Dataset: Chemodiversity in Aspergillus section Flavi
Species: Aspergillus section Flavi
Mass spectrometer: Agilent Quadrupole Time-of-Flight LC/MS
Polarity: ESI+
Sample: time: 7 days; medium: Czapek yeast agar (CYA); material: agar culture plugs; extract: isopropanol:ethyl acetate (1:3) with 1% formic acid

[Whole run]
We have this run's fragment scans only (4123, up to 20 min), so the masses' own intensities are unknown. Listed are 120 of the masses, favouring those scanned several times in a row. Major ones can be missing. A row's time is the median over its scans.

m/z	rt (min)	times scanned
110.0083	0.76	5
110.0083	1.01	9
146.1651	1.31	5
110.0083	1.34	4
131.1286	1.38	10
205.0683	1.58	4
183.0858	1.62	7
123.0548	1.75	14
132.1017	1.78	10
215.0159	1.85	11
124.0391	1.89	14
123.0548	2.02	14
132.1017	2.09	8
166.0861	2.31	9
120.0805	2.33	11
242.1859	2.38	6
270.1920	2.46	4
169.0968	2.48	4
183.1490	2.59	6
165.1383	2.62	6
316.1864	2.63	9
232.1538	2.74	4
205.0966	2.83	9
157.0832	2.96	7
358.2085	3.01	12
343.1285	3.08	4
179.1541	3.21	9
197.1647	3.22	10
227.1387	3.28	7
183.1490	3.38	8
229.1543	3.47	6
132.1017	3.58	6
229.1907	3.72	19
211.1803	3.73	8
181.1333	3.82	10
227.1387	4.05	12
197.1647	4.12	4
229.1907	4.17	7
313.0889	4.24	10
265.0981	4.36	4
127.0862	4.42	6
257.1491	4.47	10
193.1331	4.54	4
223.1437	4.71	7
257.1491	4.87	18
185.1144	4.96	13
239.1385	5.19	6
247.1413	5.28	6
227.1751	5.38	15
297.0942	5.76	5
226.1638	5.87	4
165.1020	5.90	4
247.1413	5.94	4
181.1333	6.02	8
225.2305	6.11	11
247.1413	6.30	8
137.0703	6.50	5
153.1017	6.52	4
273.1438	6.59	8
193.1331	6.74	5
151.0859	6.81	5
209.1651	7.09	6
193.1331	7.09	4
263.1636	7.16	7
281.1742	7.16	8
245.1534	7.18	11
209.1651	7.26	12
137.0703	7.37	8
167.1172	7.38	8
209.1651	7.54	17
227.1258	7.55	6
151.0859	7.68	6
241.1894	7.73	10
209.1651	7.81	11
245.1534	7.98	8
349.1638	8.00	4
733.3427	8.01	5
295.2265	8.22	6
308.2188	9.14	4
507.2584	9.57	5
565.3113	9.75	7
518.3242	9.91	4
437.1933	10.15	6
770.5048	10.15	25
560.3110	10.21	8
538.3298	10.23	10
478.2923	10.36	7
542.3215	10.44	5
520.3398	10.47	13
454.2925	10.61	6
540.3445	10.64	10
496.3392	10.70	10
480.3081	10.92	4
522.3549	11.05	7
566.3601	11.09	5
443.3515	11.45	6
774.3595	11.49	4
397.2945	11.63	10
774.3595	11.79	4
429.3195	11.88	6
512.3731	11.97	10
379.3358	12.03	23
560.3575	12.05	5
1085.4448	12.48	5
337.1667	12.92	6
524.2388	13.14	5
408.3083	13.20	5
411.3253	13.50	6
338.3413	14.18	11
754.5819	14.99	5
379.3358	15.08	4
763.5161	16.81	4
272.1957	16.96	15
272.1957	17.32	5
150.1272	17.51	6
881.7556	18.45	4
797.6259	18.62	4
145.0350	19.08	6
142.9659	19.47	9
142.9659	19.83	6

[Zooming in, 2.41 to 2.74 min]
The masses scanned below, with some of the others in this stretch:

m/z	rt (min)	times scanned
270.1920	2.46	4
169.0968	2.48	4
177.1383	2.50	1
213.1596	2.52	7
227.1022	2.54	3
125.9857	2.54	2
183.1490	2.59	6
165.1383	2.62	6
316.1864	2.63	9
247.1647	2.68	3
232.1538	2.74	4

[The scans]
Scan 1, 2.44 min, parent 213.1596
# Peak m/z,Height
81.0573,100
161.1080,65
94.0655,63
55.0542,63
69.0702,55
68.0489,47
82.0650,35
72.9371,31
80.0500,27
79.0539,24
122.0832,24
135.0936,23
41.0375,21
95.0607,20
C11H21N2O2+; most likely C11H20N2O2 as [M+H]+. No structure assigned. (p = 0.94).
Peak assignments:
55.0542: C4H7+
68.0489: C4H6N+
69.0702: C5H9+
79.0539: C6H7+
80.0500: C5H6N+
82.0650: C5H8N+
94.0655: C6H8N+
95.0607: C5H7N2+
122.0832: C7H10N2+•

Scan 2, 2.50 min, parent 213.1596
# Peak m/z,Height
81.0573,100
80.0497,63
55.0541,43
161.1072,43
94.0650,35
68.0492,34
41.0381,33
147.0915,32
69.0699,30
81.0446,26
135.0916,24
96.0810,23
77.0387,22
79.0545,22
C11H21N2O2+; most likely C11H20N2O2 as [M+H]+. No structure assigned. (p = 0.98).
Peak assignments:
41.0381: C3H5+
55.0541: C4H7+
68.0492: C4H6N+
69.0699: C5H9+
77.0387: C6H5+
79.0545: C6H7+
80.0497: C5H6N+
81.0446: C4H5N2+
94.0650: C6H8N+
96.0810: C6H10N+
135.0916: C8H11N2+
147.0915: C9H11N2+
161.1072: C10H13N2+

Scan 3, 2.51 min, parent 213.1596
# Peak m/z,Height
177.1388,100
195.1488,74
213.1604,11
Ion formula C11H21N2O2+; adduct and structure open. (p = 0.98).
Peak assignments:
177.1388: C11H17N2+
195.1488: C11H19N2O+
213.1604: precursor

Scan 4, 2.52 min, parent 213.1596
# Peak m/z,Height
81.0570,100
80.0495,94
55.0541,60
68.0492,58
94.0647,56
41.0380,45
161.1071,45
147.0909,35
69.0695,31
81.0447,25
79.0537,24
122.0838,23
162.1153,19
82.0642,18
C11H21N2O2+; most likely C11H20N2O2 as [M+H]+. No structure assigned. (p = 0.98).
Peak assignments:
41.0380: C3H5+
55.0541: C4H7+
68.0492: C4H6N+
69.0695: C5H9+
79.0537: C6H7+
80.0495: C5H6N+
81.0447: C4H5N2+
82.0642: C5H8N+
94.0647: C6H8N+
122.0838: C7H10N2+•
147.0909: C9H11N2+
161.1071: C10H13N2+
162.1153: C10H14N2+•

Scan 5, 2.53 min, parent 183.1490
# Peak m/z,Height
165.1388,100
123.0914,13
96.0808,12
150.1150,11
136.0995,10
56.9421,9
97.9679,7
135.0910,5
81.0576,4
Ion formula C10H19N2O+; adduct and structure open. (p = 0.99).
Peak assignments:
96.0808: C6H10N+
123.0914: C7H11N2+
135.0910: C8H11N2+
136.0995: C8H12N2+•
150.1150: C9H14N2+•
165.1388: C10H17N2+

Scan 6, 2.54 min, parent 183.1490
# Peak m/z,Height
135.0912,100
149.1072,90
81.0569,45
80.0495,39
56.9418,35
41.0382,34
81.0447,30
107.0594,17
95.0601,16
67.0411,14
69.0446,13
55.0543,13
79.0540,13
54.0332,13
C10H19N2O+; most likely C10H18N2O as [M+H]+. No structure assigned. (p = 0.96).
Peak assignments:
41.0382: C3H5+
54.0332: C3H4N+
55.0543: C4H7+
69.0446: C3H5N2+
79.0540: C6H7+
80.0495: C5H6N+
81.0447: C4H5N2+
95.0601: C5H7N2+
135.0912: C8H11N2+
149.1072: C9H13N2+
Possible structures for C10H18N2O [M+H]+ (probability):
[2,4-di(propan-2-yl)-1H-imidazol-5-yl]methanol, CC(C)c1nc(C(C)C)c(CO)[nH]1, p=13%
not listed, p=87%

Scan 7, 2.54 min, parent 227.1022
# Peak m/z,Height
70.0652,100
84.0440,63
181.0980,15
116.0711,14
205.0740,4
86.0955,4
[M+H]+ of C10H14N2O4; a weak lead is Cyclo(Pro-Glu), O=C(O)CCC1NC(=O)C2CCCN2C1=O or something close to it. (p = 0.61).
Peak assignments:
70.0652: C4H8N+
84.0440: C4H6NO+
86.0955: C5H12N+
116.0711: C5H10NO2+

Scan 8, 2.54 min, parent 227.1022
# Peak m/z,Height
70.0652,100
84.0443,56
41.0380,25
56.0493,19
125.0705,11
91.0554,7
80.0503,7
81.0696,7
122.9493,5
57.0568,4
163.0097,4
C10H15N2O4+; most likely C10H14N2O4 as [M+H]+. No structure assigned. (p = 0.92). Likely class: Carboxylic acids and derivatives.
Peak assignments:
41.0380: C3H5+
56.0493: C3H6N+
70.0652: C4H8N+
80.0503: C5H6N+
81.0696: C6H9+
84.0443: C4H6NO+
125.0705: C6H9N2O+
Possible structures for C10H14N2O4 [M+H]+ (probability):
Cyclo(Pro-Glu), O=C(O)CCC1NC(=O)C2CCCN2C1=O, p=42%
not listed, p=58%

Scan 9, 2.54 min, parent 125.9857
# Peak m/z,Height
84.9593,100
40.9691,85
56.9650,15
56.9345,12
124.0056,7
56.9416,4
Reads as inorganic or metal-containing ion. (p = 0.80)

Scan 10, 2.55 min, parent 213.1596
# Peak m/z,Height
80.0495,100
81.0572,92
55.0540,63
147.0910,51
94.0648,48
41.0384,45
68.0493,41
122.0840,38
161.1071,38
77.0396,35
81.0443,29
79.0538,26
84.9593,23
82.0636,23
C11H21N2O2+; most likely C11H20N2O2 as [M+H]+. No structure assigned. (p = 0.97).
Peak assignments:
41.0384: C3H5+
55.0540: C4H7+
68.0493: C4H6N+
79.0538: C6H7+
80.0495: C5H6N+
81.0443: C4H5N2+
94.0648: C6H8N+
122.0840: C7H10N2+•
147.0910: C9H11N2+
161.1071: C10H13N2+

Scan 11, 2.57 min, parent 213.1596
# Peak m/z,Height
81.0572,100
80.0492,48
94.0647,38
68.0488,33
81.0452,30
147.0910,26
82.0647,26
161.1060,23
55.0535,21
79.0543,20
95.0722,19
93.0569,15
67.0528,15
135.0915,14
C11H21N2O2+; most likely C11H20N2O2 as [M+H]+. No structure assigned. (p = 0.96).
Peak assignments:
55.0535: C4H7+
68.0488: C4H6N+
79.0543: C6H7+
80.0492: C5H6N+
81.0452: C4H5N2+
82.0647: C5H8N+
93.0569: C6H7N+•
94.0647: C6H8N+
135.0915: C8H11N2+
147.0910: C9H11N2+
161.1060: C10H13N2+

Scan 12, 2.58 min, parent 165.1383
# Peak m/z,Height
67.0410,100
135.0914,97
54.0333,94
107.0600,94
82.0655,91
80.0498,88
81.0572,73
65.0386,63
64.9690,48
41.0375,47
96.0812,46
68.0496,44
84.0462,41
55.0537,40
C10H17N2+; most likely C10H16N2 as [M+H]+. No structure assigned. (p = 0.92).
Peak assignments:
41.0375: C3H5+
54.0333: C3H4N+
55.0537: C4H7+
65.0386: C5H5+
68.0496: C4H6N+
80.0498: C5H6N+
82.0655: C5H8N+
96.0812: C6H10N+
107.0600: C6H7N2+
135.0914: C8H11N2+
Possible structures for C10H16N2 [M+H]+ (probability):
2,5-Diethyl-3,6-dimethylpyrazine, CCc1nc(C)c(CC)nc1C, p=8%
2,5-Diisopropyl-pyrazine, CC(C)c1cnc(C(C)C)cn1, p=8%
2,6-Diethyl-3,5-dimethylpyrazine, CCc1nc(CC)c(C)nc1C, p=5%
2-Butyl-3,5-dimethylpyrazine, CCCCc1ncc(C)nc1C, p=4%
2,3-Diethyl-5,6-dimethylpyrazine, CCc1nc(C)c(C)nc1CC, p=4%
not listed, p=71%

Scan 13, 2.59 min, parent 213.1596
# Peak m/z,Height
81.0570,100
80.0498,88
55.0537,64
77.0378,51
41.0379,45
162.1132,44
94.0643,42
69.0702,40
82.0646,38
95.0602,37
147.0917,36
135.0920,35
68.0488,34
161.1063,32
C11H21N2O2+; most likely C11H20N2O2 as [M+H]+. No structure assigned. (p = 0.96).
Peak assignments:
41.0379: C3H5+
55.0537: C4H7+
68.0488: C4H6N+
69.0702: C5H9+
77.0378: C6H5+
80.0498: C5H6N+
82.0646: C5H8N+
94.0643: C6H8N+
95.0602: C5H7N2+
135.0920: C8H11N2+
147.0917: C9H11N2+
161.1063: C10H13N2+

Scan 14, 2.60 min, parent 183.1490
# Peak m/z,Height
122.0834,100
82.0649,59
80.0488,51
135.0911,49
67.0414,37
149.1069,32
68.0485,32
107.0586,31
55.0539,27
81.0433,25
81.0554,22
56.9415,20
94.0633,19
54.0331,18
C10H19N2O+; most likely C10H18N2O as [M+H]+. No structure assigned. (p = 0.90).
Peak assignments:
54.0331: C3H4N+
55.0539: C4H7+
68.0485: C4H6N+
80.0488: C5H6N+
82.0649: C5H8N+
122.0834: C7H10N2+•
135.0911: C8H11N2+
149.1069: C9H13N2+

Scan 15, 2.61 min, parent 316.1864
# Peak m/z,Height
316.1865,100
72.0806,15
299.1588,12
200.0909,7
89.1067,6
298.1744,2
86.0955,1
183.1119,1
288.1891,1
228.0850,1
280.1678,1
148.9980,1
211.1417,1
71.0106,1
C14H26N3O5+; most likely C14H25N3O5 as [M+H]+. No structure assigned. (p = 0.97).
Peak assignments:
72.0806: C4H10N+
86.0955: C5H12N+
89.1067: C4H13N2+
183.1119: C9H15N2O2+
200.0909: C9H14NO4+
228.0850: C10H14NO5+
298.1744: C14H24N3O4+
299.1588: C14H23N2O5+
316.1865: precursor
Possible structures for C14H25N3O5 [M+H]+ (probability):
CC(C)CC(NC(=O)C1OC1C(=O)O)C(=O)NCCCCN, p=37%
CCC(C)C(NC(=O)C1OC1C(=O)O)C(=O)NCCCCN, p=11%
not listed, p=52%

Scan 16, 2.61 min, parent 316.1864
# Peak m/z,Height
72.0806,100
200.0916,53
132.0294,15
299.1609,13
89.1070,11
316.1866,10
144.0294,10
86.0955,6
C14H26N3O5+; most likely C14H25N3O5 as [M+H]+. No structure assigned. (p = 1.00).
Peak assignments:
72.0806: C4H10N+
86.0955: C5H12N+
89.1070: C4H13N2+
132.0294: C4H6NO4+
144.0294: C5H6NO4+
200.0916: C9H14NO4+
299.1609: C14H23N2O5+
316.1866: precursor
Possible structures for C14H25N3O5 [M+H]+ (probability):
CC(C)CC(NC(=O)C1OC1C(=O)O)C(=O)NCCCCN, p=37%
CCC(C)C(NC(=O)C1OC1C(=O)O)C(=O)NCCCCN, p=11%
not listed, p=52%

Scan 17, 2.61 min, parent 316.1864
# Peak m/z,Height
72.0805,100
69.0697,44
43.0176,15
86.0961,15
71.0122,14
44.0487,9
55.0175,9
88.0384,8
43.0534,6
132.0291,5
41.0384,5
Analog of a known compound (CC(C)CCNC(=O)C(CC(C)C)NC(=O)C1OC1C(=O)O); mass difference +0.9952, +N -CH. 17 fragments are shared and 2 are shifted. Likely C14H25N3O5, observed as [M+H]+. The link is tentative.
Peak assignments:
41.0384: C3H5+
43.0176: C2H3O+
43.0534: C3H7+
44.0487: C2H6N+
55.0175: C3H3O+
69.0697: C5H9+
71.0122: C3H3O2+
72.0805: C4H10N+
86.0961: C5H12N+
88.0384: C3H6NO2+
132.0291: C4H6NO4+

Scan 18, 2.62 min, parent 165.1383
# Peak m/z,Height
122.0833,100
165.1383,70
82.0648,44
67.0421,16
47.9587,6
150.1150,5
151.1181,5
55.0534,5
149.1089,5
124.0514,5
C10H17N2+; most likely C10H16N2 as [M+H]+. No structure assigned. (p = 0.98).
Peak assignments:
55.0534: C4H7+
82.0648: C5H8N+
122.0833: C7H10N2+•
165.1383: precursor
Possible structures for C10H16N2 [M+H]+ (probability):
2-ethyl-3-(2-methylpropyl)pyrazine, CCc1nccnc1CC(C)C, p=16%
3,5-Dimethyl-2-isobutylpyrazine, Cc1cnc(CC(C)C)c(C)n1, p=15%
2,5-Diethyl-3,6-dimethylpyrazine, CCc1nc(C)c(CC)nc1C, p=6%
3-Butyl-2,5-dimethylpyrazine, CCCCc1nc(C)cnc1C, p=5%
2-Butyl-3,5-dimethylpyrazine, CCCCc1ncc(C)nc1C, p=4%
not listed, p=54%

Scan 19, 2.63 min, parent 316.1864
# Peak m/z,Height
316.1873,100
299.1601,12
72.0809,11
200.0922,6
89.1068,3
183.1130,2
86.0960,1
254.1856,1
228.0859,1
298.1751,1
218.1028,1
C14H26N3O5+; most likely C14H25N3O5 as [M+H]+. No structure assigned. (p = 0.97).
Peak assignments:
72.0809: C4H10N+
86.0960: C5H12N+
89.1068: C4H13N2+
183.1130: C9H15N2O2+
200.0922: C9H14NO4+
218.1028: C9H16NO5+
228.0859: C10H14NO5+
254.1856: C13H24N3O2+
298.1751: C14H24N3O4+
299.1601: C14H23N2O5+
316.1873: precursor
Possible structures for C14H25N3O5 [M+H]+ (probability):
CC(C)CC(NC(=O)C1OC1C(=O)O)C(=O)NCCCCN, p=37%
CCC(C)C(NC(=O)C1OC1C(=O)O)C(=O)NCCCCN, p=11%
not listed, p=52%

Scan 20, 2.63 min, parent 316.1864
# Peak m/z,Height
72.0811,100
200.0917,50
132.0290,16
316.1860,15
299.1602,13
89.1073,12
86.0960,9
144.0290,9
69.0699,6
C14H26N3O5+; most likely C14H25N3O5 as [M+H]+. No structure assigned. (p = 1.00).
Peak assignments:
69.0699: C5H9+
72.0811: C4H10N+
86.0960: C5H12N+
89.1073: C4H13N2+
132.0290: C4H6NO4+
144.0290: C5H6NO4+
200.0917: C9H14NO4+
299.1602: C14H23N2O5+
316.1860: precursor
Possible structures for C14H25N3O5 [M+H]+ (probability):
CC(C)CC(NC(=O)C1OC1C(=O)O)C(=O)NCCCCN, p=37%
CCC(C)C(NC(=O)C1OC1C(=O)O)C(=O)NCCCCN, p=11%
not listed, p=52%

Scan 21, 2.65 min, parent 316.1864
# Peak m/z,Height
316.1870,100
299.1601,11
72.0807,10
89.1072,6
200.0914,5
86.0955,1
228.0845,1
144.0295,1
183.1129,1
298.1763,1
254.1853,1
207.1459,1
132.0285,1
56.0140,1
C14H26N3O5+; most likely C14H25N3O5 as [M+H]+. No structure assigned. (p = 0.97).
Peak assignments:
72.0807: C4H10N+
86.0955: C5H12N+
89.1072: C4H13N2+
132.0285: C4H6NO4+
144.0295: C5H6NO4+
183.1129: C9H15N2O2+
200.0914: C9H14NO4+
254.1853: C13H24N3O2+
298.1763: C14H24N3O4+
299.1601: C14H23N2O5+
316.1870: precursor
Possible structures for C14H25N3O5 [M+H]+ (probability):
CC(C)CC(NC(=O)C1OC1C(=O)O)C(=O)NCCCCN, p=37%
CCC(C)C(NC(=O)C1OC1C(=O)O)C(=O)NCCCCN, p=11%
not listed, p=52%

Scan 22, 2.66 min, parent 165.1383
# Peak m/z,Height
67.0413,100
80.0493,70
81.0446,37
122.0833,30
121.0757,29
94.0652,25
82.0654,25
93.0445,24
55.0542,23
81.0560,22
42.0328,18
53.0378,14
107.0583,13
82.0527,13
C10H17N2+; most likely C10H16N2 as [M+H]+. No structure assigned. (p = 0.86).
Peak assignments:
42.0328: C2H4N+
53.0378: C4H5+
55.0542: C4H7+
80.0493: C5H6N+
81.0446: C4H5N2+
82.0654: C5H8N+
93.0445: C5H5N2+
94.0652: C6H8N+
121.0757: C7H9N2+
122.0833: C7H10N2+•

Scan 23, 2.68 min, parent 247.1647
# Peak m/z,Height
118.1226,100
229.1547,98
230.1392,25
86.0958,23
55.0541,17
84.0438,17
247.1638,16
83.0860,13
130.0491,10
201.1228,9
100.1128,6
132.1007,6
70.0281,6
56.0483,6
C11H23N2O4+; most likely C11H22N2O4 as [M+H]+. No structure assigned. (p = 0.98). Likely class: Carboxylic acids and derivatives.
Peak assignments:
55.0541: C4H7+
70.0281: C3H4NO+
83.0860: C6H11+
84.0438: C4H6NO+
86.0958: C5H12N+
100.1128: C6H14N+
118.1226: C6H16NO+
130.0491: C5H8NO3+
132.1007: C6H14NO2+
201.1228: C9H17N2O3+
229.1547: C11H21N2O3+
230.1392: C11H20NO4+
247.1638: precursor

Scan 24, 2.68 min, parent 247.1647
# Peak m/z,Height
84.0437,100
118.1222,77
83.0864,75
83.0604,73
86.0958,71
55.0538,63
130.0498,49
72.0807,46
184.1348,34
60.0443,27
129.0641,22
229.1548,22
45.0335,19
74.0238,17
C11H23N2O4+; most likely C11H22N2O4 as [M+H]+. No structure assigned. (p = 0.96).
Peak assignments:
45.0335: C2H5O+
55.0538: C4H7+
60.0443: C2H6NO+
72.0807: C4H10N+
74.0238: C2H4NO2+
83.0604: C4H7N2+
84.0437: C4H6NO+
86.0958: C5H12N+
118.1222: C6H16NO+
130.0498: C5H8NO3+
229.1548: C11H21N2O3+

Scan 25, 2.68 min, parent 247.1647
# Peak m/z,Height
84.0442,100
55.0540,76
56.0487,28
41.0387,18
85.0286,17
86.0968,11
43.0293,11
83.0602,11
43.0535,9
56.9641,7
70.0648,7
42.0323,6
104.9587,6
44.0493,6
C11H23N2O4+; most likely C11H22N2O4 as [M+H]+. No structure assigned. (p = 0.97).
Peak assignments:
41.0387: C3H5+
43.0535: C3H7+
44.0493: C2H6N+
55.0540: C4H7+
56.0487: C3H6N+
70.0648: C4H8N+
83.0602: C4H7N2+
84.0442: C4H6NO+
85.0286: C4H5O2+
86.0968: C5H12N+

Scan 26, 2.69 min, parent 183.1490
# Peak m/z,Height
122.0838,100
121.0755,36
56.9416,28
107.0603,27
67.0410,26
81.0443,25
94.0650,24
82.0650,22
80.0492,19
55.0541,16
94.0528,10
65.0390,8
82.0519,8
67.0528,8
C10H19N2O+; most likely C10H18N2O as [M+H]+. No structure assigned. (p = 0.91).
Peak assignments:
55.0541: C4H7+
65.0390: C5H5+
80.0492: C5H6N+
81.0443: C4H5N2+
82.0650: C5H8N+
94.0650: C6H8N+
121.0755: C7H9N2+
122.0838: C7H10N2+•

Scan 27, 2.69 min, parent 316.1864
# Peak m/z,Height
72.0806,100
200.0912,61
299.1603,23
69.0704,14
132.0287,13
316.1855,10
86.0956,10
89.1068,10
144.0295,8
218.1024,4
C14H26N3O5+; most likely C14H25N3O5 as [M+H]+. No structure assigned. (p = 0.99).
Peak assignments:
69.0704: C5H9+
72.0806: C4H10N+
86.0956: C5H12N+
89.1068: C4H13N2+
132.0287: C4H6NO4+
144.0295: C5H6NO4+
200.0912: C9H14NO4+
218.1024: C9H16NO5+
299.1603: C14H23N2O5+
316.1855: precursor
Possible structures for C14H25N3O5 [M+H]+ (probability):
CC(C)CC(NC(=O)C1OC1C(=O)O)C(=O)NCCCCN, p=37%
CCC(C)C(NC(=O)C1OC1C(=O)O)C(=O)NCCCCN, p=11%
not listed, p=52%

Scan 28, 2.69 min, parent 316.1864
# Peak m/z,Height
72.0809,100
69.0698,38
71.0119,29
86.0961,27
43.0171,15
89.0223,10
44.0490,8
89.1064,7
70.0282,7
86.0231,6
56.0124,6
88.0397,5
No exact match. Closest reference: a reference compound, CC(C)CCNC(=O)C(CC(C)C)NC(=O)C1OC1C(=O)O ([M+H]+ 315.1914), shifted by +0.9952 (+N -CH). (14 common, 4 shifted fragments) So [M+H]+ of C14H25N3O5. The link is tentative.
Peak assignments:
43.0171: C2H3O+
44.0490: C2H6N+
56.0124: C2H2NO+
69.0698: C5H9+
70.0282: C3H4NO+
71.0119: C3H3O2+
72.0809: C4H10N+
86.0231: C3H4NO2+
86.0961: C5H12N+
88.0397: C3H6NO2+
89.0223: C3H5O3+
89.1064: C4H13N2+

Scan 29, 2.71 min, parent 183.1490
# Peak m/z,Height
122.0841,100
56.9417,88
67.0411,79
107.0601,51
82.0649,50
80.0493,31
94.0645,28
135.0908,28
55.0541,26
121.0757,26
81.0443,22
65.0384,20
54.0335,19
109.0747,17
C10H19N2O+; most likely C10H18N2O as [M+H]+. No structure assigned. (p = 0.92).
Peak assignments:
54.0335: C3H4N+
55.0541: C4H7+
65.0384: C5H5+
80.0493: C5H6N+
81.0443: C4H5N2+
82.0649: C5H8N+
94.0645: C6H8N+
121.0757: C7H9N2+
122.0841: C7H10N2+•
135.0908: C8H11N2+

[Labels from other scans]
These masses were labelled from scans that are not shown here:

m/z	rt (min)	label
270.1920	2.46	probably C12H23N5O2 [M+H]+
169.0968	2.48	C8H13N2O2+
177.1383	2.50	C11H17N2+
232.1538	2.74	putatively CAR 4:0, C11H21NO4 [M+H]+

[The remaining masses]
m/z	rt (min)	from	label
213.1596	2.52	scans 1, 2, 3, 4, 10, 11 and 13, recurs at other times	probably C11H20N2O2 [M+H]+ (perhaps background, or a peak's tail)
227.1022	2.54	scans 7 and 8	tentatively Cyclo(Pro-Glu) or an isomer, C10H14N2O4 [M+H]+
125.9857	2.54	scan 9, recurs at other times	probably an inorganic or metal-containing ion (perhaps background, or a peak's tail)
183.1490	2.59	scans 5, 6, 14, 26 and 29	probably C10H18N2O [M+H]+
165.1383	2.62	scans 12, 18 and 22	probably C10H16N2 [M+H]+
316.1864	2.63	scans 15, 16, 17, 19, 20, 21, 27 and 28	probably C14H25N3O5 [M+H]+
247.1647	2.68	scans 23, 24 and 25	probably C11H22N2O4 [M+H]+